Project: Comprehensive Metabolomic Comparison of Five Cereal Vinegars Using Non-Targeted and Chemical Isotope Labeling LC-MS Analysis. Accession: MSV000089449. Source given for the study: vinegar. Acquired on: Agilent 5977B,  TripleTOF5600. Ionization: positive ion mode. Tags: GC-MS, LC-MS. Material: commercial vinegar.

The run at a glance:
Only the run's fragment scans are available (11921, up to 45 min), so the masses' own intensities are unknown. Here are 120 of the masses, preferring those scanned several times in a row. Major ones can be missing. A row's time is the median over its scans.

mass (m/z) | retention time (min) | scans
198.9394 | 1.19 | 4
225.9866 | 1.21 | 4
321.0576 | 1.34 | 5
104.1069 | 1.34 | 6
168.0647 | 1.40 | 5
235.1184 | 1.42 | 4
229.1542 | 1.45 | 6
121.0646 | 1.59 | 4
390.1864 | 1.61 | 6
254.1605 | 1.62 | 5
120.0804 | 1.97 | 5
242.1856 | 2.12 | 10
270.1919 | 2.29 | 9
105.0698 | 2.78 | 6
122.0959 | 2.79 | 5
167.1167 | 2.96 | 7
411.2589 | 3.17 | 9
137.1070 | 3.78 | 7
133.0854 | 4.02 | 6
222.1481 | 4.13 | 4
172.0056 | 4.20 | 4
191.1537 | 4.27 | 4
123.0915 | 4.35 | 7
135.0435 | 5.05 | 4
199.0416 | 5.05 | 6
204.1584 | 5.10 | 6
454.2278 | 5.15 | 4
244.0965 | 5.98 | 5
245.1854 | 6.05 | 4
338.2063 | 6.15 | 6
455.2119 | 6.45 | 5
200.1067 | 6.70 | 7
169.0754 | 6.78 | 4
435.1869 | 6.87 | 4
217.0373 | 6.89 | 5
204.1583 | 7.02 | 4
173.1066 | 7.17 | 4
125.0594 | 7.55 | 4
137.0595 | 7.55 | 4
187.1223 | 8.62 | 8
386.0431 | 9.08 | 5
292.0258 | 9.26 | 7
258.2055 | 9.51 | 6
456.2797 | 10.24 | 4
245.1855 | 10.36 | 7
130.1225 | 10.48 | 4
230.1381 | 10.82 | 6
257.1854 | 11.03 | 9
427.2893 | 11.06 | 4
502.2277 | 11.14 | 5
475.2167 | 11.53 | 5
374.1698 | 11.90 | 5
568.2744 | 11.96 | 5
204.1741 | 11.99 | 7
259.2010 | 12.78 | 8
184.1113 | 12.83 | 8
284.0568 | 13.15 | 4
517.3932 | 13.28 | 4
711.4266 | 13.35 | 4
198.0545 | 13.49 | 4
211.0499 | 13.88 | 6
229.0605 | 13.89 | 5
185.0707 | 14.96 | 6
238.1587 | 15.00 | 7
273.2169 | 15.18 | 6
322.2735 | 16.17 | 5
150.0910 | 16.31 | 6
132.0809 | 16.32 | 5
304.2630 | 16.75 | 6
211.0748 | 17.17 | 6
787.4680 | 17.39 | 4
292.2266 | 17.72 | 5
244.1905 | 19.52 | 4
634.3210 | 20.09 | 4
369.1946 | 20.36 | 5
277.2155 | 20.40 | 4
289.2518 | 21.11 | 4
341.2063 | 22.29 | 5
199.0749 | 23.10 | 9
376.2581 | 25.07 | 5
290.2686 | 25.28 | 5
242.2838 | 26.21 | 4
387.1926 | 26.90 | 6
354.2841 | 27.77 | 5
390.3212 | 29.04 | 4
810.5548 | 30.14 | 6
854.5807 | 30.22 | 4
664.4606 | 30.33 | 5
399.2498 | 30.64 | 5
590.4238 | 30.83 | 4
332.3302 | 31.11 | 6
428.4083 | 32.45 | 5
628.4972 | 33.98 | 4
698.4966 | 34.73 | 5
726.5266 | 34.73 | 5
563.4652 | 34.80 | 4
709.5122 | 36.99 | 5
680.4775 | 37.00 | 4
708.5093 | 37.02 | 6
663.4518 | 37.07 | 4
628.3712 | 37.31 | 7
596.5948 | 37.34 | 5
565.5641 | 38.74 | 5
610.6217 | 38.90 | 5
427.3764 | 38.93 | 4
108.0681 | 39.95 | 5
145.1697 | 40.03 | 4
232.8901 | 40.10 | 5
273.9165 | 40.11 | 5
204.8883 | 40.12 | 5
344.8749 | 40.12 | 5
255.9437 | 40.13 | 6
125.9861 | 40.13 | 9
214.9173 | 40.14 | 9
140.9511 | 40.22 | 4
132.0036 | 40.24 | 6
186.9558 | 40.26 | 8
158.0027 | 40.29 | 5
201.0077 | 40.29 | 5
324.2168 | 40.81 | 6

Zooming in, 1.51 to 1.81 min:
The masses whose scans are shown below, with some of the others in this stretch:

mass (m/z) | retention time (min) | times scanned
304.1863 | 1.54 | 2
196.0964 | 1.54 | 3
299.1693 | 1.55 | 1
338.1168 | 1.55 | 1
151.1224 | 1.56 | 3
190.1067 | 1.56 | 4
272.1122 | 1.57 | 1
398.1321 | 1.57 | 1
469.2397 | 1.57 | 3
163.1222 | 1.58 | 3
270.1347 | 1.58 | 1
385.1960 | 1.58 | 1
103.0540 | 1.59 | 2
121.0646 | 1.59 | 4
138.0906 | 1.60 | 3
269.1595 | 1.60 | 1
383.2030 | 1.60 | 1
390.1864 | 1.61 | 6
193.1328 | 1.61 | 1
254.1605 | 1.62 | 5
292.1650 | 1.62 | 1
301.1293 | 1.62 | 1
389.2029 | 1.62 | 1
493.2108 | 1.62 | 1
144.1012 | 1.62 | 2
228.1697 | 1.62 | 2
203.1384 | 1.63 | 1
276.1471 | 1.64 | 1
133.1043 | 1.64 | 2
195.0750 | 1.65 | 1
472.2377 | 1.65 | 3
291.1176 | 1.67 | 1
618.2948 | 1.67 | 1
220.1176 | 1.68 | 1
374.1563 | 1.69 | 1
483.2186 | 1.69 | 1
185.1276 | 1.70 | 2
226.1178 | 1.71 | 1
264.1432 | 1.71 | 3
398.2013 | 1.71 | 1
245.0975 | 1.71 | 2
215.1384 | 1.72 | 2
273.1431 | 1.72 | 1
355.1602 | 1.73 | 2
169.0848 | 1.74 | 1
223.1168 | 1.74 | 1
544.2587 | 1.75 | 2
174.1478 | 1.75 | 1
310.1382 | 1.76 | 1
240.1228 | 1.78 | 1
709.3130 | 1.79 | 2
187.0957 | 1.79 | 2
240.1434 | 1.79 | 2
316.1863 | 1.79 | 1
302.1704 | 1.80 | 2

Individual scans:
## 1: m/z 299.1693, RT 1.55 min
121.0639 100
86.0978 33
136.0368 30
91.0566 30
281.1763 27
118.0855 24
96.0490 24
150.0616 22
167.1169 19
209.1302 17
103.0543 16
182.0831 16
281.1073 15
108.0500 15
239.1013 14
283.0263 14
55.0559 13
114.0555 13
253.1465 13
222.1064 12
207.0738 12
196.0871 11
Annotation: Fragments with one fitting formula: 118.0855 C5H12NO2+, 114.0555 C5H8NO2+.

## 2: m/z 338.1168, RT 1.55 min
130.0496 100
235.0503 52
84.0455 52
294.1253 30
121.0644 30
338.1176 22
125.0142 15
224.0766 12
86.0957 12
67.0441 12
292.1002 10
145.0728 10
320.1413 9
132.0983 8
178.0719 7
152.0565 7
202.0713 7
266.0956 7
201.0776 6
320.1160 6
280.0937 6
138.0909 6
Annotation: Fragments with one fitting formula: 130.0496 C5H8NO3+, 86.0957 C5H12N+, 84.0455 C4H6NO+. Possible markers: 84.0455 (glutamate or glutamine fragment).

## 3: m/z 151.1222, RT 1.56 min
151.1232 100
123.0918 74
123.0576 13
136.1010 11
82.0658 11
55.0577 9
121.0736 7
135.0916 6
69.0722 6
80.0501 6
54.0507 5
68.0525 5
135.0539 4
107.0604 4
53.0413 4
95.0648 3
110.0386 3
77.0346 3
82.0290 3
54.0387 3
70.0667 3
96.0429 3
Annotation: The ion is C9H15N2+. Estimated probability 0.98.
Assigned peaks: m/z 151.1232 precursor | m/z 135.0916 C8H11N2+ (loss of CH4) | m/z 123.0918 C7H11N2+ (loss of C2H4) | m/z 107.0604 C6H7N2+ (loss of C3H8) | m/z 82.0658 C5H8N+ (loss of C4H7N) | m/z 80.0501 C5H6N+ (loss of C4H9N)

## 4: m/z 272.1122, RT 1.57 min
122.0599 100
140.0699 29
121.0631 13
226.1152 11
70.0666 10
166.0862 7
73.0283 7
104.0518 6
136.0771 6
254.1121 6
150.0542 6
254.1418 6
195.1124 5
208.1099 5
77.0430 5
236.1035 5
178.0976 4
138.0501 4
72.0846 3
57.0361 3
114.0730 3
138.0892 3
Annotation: Losses from the precursor: C5H8O4 to 140.0699. Fragments with one fitting formula: 73.0283 C3H5O2+.

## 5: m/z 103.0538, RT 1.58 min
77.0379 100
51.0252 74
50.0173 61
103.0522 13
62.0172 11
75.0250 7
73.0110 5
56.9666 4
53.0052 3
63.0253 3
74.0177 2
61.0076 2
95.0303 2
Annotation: The ion is C8H7+. This ion alone may not settle the call. Some main peaks are unassigned, so the spectrum may be mixed.

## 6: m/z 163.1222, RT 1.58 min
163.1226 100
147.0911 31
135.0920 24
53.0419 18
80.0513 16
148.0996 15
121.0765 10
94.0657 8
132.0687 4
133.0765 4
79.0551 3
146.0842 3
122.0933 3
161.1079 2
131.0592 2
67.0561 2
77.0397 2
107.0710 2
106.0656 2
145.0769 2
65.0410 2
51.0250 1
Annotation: Ion C10H15N2+, likely [M+H]+ of C10H14N2; structure open. Estimated probability 0.99. Likely class: Diazines.
Assigned peaks: m/z 163.1226 precursor | m/z 148.0996 C9H12N2+• | m/z 147.0911 C9H11N2+ (loss of CH4) | m/z 135.0920 C8H11N2+ (loss of C2H4) | m/z 133.0765 C8H9N2+ (loss of C2H6) | m/z 121.0765 C7H9N2+ (loss of C3H6) | m/z 106.0656 C7H8N+ (loss of C3H7N) | m/z 94.0657 C6H8N+ (loss of C4H7N) | m/z 79.0551 C6H7+ (loss of C4H8N2) | m/z 77.0397 C6H5+ (loss of C4H10N2)

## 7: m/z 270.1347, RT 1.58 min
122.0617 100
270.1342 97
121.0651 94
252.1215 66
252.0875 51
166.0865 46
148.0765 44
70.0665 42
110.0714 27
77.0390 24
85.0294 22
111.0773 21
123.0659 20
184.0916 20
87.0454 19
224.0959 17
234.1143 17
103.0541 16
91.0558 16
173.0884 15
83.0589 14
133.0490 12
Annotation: Ion formula probably C13H20NO5+. This scan alone may not settle the call.

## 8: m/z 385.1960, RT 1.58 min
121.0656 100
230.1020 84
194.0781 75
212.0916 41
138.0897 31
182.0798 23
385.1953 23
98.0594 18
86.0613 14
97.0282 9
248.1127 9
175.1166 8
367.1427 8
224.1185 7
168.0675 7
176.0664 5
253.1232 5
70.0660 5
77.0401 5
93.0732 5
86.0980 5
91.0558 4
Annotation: Ion formula probably C18H29N2O7+. Estimated probability 0.53.
Possible structures for C18H28N2O7 [M+H]+ (probability): 0.09 NCCc1ccc(OC(=O)CCCNCC(=O)C(O)C(O)C(O)CO)cc1 (in silico) | 0.03 O=C(CCCNCC1(O)OC(CO)C(O)C1O)NCCc1ccc(O)cc1 (in silico) | 0.88 not listed
Assigned peaks: m/z 385.1953 precursor | m/z 253.1232 C17H17O2+ | m/z 248.1127 C10H18NO6+ | m/z 230.1020 C10H16NO5+ | m/z 212.0916 C10H14NO4+ | m/z 121.0656 C8H9O+ | m/z 98.0594 C5H8NO+ | m/z 97.0282 C5H5O2+ | m/z 70.0660 C4H8N+

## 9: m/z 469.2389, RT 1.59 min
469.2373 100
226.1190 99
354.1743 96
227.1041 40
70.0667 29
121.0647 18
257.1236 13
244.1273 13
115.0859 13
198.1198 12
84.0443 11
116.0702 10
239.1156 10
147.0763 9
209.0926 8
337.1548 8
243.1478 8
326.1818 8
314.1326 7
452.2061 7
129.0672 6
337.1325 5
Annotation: Ion C20H33N6O7+, likely [M+H]+ of C20H32N6O7; structure open. Estimated probability 0.99. Likely class: Polypeptides.
Possible structures for C20H32N6O7 [M+H]+ (probability): 0.16 NC(=O)CCC(NC(=O)C1CCCN1)C(=O)NC(CCC(N)=O)C(=O)N1CCCC1C(=O)O (in silico) | 0.84 not listed
Assigned peaks: m/z 469.2373 precursor | m/z 326.1818 C14H24N5O4+ | m/z 257.1236 C10H17N4O4+ | m/z 244.1273 C8H16N6O3+• | m/z 226.1190 C10H16N3O3+ | m/z 209.0926 C10H13N2O3+ | m/z 147.0763 C5H11N2O3+ | m/z 121.0647 C8H9O+ | m/z 116.0702 C5H10NO2+ | m/z 115.0859 C5H11N2O+ | m/z 84.0443 C4H6NO+

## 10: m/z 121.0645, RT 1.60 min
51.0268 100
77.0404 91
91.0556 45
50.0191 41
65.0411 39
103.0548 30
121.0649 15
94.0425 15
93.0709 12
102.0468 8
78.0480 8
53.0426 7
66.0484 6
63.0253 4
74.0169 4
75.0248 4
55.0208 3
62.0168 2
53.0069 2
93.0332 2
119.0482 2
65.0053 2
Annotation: The ion is C8H9O+. This ion alone may not settle the call. Some main peaks are unassigned, so the spectrum may be mixed.

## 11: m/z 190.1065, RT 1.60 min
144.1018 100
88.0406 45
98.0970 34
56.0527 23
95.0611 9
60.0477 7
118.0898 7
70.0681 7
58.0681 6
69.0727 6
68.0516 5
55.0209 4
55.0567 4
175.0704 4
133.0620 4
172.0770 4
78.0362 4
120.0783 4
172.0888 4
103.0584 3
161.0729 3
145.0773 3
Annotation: The ion is C8H16NO4+. Estimated probability 0.96. Likely class: Carboxylic acids and derivatives. This scan alone may not settle the call.
Assigned peaks: m/z 144.1018 C7H14NO2+ (loss of CH2O2) | m/z 98.0970 C6H12N+ (loss of C2H4O4)

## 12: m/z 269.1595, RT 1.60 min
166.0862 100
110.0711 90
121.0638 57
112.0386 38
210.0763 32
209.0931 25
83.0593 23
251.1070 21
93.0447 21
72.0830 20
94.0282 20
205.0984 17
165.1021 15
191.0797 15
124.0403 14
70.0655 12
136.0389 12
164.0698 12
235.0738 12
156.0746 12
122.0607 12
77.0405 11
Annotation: Formula candidates: C12H21N4O3+, score 0.87. Top candidate: [M+H]+ of C12H20N4O3. Assuming C12H21N4O3+: assigned ions: 209.0931 C10H13N2O3+, 205.0984 C11H13N2O2+, 166.0862 C9H12NO2+, 165.1021 C9H13N2O+, 164.0698 C9H10NO2+, 136.0389 C7H6NO2+, 124.0403 C6H6NO2+, 122.0607 C7H8NO+, 112.0386 C5H6NO2+, 110.0711 C5H8N3+, 94.0282 C5H4NO+, 93.0447 C5H5N2+, 83.0593 C4H7N2+, 70.0655 C4H8N+.

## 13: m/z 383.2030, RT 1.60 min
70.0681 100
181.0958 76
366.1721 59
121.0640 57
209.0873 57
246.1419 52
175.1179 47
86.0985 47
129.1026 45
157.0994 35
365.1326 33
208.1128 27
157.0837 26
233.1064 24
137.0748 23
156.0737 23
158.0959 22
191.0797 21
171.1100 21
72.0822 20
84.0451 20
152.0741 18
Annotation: Fragments with one fitting formula: 158.0959 C11H12N+, 84.0451 C4H6NO+. Possible markers: 84.0451 (glutamate or glutamine fragment).

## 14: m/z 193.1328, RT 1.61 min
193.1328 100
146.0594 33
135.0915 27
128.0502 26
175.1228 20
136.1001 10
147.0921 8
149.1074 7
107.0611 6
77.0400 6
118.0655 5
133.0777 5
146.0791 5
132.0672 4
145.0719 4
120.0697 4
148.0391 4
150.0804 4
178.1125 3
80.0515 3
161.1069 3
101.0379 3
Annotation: Ion C11H17N2O+, likely [M+H]+ of C11H16N2O; structure open.

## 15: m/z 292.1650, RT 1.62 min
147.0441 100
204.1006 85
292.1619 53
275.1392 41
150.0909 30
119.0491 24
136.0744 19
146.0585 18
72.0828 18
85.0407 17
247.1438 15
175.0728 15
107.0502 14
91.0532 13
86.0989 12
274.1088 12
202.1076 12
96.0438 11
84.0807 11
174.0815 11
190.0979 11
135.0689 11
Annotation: Losses from the precursor: NH3 to 275.1392, CH3NO to 247.1438. Formula candidates: C15H22N3O3+, score 0.87. Assuming C15H22N3O3+: assigned ions: 275.1392 C15H19N2O3+, 247.1438 C14H19N2O2+, 204.1006 C12H14NO2+, 190.0979 C10H12N3O+, 150.0909 C9H12NO+, 147.0441 C9H7O2+, 119.0491 C8H7O+, 107.0502 C7H7O+, 96.0438 C5H6NO+, 91.0532 C7H7+, 85.0407 C3H5N2O+, 84.0807 C5H10N+.

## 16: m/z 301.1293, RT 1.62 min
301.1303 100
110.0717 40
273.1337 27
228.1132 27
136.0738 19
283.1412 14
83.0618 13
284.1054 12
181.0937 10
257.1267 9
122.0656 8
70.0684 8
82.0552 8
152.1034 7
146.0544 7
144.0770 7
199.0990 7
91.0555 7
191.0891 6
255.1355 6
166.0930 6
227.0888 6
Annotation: Losses from the precursor: NH3 to 284.1054. Formula candidates: C15H17N4O3+, score 0.84. Top candidate: [M+H]+ of C15H16N4O3. Assuming C15H17N4O3+: assigned product ions: 273.1337 C14H17N4O2+, 228.1132 C13H14N3O+, 199.0990 C11H11N4+, 144.0770 C5H10N3O2+, 110.0717 C5H8N3+.

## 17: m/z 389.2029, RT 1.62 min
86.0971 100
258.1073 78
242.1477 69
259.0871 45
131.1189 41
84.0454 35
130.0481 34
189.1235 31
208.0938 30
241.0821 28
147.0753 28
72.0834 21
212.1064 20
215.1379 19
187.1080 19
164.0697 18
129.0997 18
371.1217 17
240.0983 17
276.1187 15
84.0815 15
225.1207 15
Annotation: Fragments with one fitting formula: 131.1189 C6H15N2O+, 86.0971 C5H12N+, 84.0815 C5H10N+, 84.0454 C4H6NO+. Possible markers: 86.0971 (leucine or isoleucine immonium), 84.0815 (lysine or pipecolate immonium), 84.0454 (glutamate or glutamine fragment).

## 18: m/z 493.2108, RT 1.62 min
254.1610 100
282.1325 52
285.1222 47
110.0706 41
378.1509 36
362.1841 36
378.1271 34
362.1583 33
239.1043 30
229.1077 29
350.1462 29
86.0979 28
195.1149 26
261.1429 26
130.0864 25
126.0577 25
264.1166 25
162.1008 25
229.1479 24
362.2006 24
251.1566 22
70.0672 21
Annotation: Unassigned.

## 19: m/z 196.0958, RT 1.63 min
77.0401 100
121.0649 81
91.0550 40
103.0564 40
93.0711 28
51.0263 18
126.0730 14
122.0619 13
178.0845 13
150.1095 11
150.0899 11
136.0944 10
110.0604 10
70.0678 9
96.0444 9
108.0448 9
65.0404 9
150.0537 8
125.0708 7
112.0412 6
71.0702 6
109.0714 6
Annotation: The ion is C10H14NO3+. This scan alone may not settle the call.

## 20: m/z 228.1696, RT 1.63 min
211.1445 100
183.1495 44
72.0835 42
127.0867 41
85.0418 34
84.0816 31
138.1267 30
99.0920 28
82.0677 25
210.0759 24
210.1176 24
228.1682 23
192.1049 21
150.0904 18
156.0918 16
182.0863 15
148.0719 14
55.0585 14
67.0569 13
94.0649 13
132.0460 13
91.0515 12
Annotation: Ion formula probably C11H22N3O2+. Estimated probability 0.65.
Assigned peaks: m/z 228.1682 precursor | m/z 211.1445 C11H19N2O2+ (loss of NH3) | m/z 183.1495 C10H19N2O+ (loss of CH3NO) | m/z 150.0904 C9H12NO+ | m/z 138.1267 C9H16N+ (loss of C2H6N2O2) | m/z 127.0867 C6H11N2O+ | m/z 99.0920 C5H11N2+ | m/z 94.0649 C6H8N+ | m/z 84.0816 C5H10N+

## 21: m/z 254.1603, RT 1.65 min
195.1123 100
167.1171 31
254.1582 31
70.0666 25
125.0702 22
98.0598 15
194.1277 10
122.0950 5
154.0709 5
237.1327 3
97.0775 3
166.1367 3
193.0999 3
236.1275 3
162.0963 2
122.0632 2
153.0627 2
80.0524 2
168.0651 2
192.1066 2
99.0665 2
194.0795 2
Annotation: Tentatively Verpacamide A, NC(N)=NCCCC1NC(=O)C2CCCN2C1=O or a related isomer (C11H19N5O2, [M+H]+). Estimated probability 0.57. Likely class: Carboxylic acids and derivatives.
Assigned peaks: m/z 195.1123 C10H15N2O2+ (loss of CH5N3) | m/z 194.1277 C10H16N3O+ (loss of CH4N2O) | m/z 167.1171 C9H15N2O+ (loss of C2H5N3O) | m/z 125.0702 C6H9N2O+ | m/z 98.0598 C5H8NO+

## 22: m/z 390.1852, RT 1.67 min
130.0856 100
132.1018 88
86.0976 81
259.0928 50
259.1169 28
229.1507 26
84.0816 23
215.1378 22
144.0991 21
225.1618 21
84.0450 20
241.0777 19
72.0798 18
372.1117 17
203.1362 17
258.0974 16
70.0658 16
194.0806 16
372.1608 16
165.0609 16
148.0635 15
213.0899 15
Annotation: Ion formula probably C16H28N3O8+. This scan alone may not settle the call. Estimated probability 0.75.
Assigned peaks: m/z 259.1169 C12H19O6+ | m/z 259.0928 C10H15N2O6+ | m/z 258.0974 C11H16NO6+ | m/z 215.1378 C10H19N2O3+ | m/z 194.0806 C10H12NO3+ | m/z 148.0635 C8H8N2O+• | m/z 132.1018 C6H14NO2+ | m/z 130.0856 C6H12NO2+ | m/z 86.0976 C5H12N+ | m/z 84.0816 C5H10N+ | m/z 84.0450 C4H6NO+ | m/z 72.0798 C4H10N+ | m/z 70.0658 C4H8N+

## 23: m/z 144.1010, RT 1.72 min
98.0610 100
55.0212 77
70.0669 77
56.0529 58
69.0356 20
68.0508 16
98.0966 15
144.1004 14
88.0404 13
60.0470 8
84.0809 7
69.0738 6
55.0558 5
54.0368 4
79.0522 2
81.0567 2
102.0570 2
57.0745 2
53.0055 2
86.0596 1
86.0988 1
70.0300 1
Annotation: The ion is C7H14NO2+. This scan alone may not settle the call. Some main peaks are unassigned, so the spectrum may be mixed.

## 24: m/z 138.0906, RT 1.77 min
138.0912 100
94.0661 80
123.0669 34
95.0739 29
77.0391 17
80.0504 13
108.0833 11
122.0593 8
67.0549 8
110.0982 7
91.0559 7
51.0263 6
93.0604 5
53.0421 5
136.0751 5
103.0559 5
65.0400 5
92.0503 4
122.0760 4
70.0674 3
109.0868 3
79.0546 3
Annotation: Ion C8H12NO+, likely [M+H]+ of C8H11NO; structure open. Estimated probability 0.98.
Assigned peaks: m/z 138.0912 precursor | m/z 123.0669 C7H9NO+• | m/z 122.0593 C7H8NO+ (loss of CH4) | m/z 94.0661 C6H8N+ (loss of C2H4O) | m/z 92.0503 C6H6N+ (loss of C2H6O) | m/z 80.0504 C5H6N+ (loss of C3H6O) | m/z 77.0391 C6H5+ (loss of C2H7NO) | m/z 67.0549 C5H7+ (loss of C3H5NO)

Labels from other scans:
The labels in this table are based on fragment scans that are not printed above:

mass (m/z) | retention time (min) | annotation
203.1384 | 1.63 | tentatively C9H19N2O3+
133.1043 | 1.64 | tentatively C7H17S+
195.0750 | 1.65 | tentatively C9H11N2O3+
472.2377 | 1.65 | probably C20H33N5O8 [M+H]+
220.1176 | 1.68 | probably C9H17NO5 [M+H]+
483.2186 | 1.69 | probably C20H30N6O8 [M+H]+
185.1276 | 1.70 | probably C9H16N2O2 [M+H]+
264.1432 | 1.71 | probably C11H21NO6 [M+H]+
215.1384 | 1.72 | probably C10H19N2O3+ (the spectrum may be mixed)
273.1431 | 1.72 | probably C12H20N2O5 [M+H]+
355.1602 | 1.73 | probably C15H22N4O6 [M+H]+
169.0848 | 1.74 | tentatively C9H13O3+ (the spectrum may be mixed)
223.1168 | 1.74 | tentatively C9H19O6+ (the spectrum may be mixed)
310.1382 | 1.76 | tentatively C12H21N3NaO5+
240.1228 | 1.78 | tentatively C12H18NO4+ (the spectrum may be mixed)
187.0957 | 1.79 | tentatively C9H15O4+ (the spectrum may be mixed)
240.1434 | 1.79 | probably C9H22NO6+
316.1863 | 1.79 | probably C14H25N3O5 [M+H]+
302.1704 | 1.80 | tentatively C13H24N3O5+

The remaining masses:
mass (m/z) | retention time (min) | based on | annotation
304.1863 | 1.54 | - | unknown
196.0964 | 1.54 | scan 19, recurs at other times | probably C10H14NO3+ (perhaps background, or a peak's tail)
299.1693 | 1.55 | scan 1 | unknown
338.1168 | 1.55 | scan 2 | unknown
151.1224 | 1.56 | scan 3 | C9H15N2+
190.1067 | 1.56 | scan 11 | probably C8H16NO4+
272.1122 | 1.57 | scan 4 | unknown
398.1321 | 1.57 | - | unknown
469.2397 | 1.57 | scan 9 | probably C20H32N6O7 [M+H]+
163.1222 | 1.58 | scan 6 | probably C10H14N2 [M+H]+
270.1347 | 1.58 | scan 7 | tentatively C13H20NO5+
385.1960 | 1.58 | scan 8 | tentatively C18H29N2O7+
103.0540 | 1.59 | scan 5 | probably C8H7+ (the spectrum may be mixed)
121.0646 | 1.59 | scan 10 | probably C8H9O+ (the spectrum may be mixed)
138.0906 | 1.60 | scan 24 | probably C8H11NO [M+H]+
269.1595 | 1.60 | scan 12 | unknown
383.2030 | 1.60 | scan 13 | unknown
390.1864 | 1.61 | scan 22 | tentatively C16H28N3O8+
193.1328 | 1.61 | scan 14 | probably C11H16N2O [M+H]+
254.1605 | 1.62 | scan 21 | tentatively Verpacamide A or an isomer, C11H19N5O2 [M+H]+
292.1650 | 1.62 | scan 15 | unknown
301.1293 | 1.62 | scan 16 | unknown
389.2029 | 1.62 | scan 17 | unknown
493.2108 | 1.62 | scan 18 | unknown
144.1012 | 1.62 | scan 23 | probably C7H14NO2+ (the spectrum may be mixed)
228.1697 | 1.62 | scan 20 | tentatively C11H22N3O2+
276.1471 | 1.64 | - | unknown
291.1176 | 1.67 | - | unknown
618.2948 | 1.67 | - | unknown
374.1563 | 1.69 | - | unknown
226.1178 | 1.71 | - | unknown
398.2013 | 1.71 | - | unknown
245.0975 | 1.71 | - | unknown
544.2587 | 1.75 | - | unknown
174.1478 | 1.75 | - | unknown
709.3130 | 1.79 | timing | probably [2M+H]+ of the molecule that gives 355.1602 (C15H22N4O6)

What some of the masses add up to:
- At 1.73 min, 2 masses probably come from one molecule, C15H22N4O6: 355.1602 [M+H]+ and 709.3130 [2M+H]+.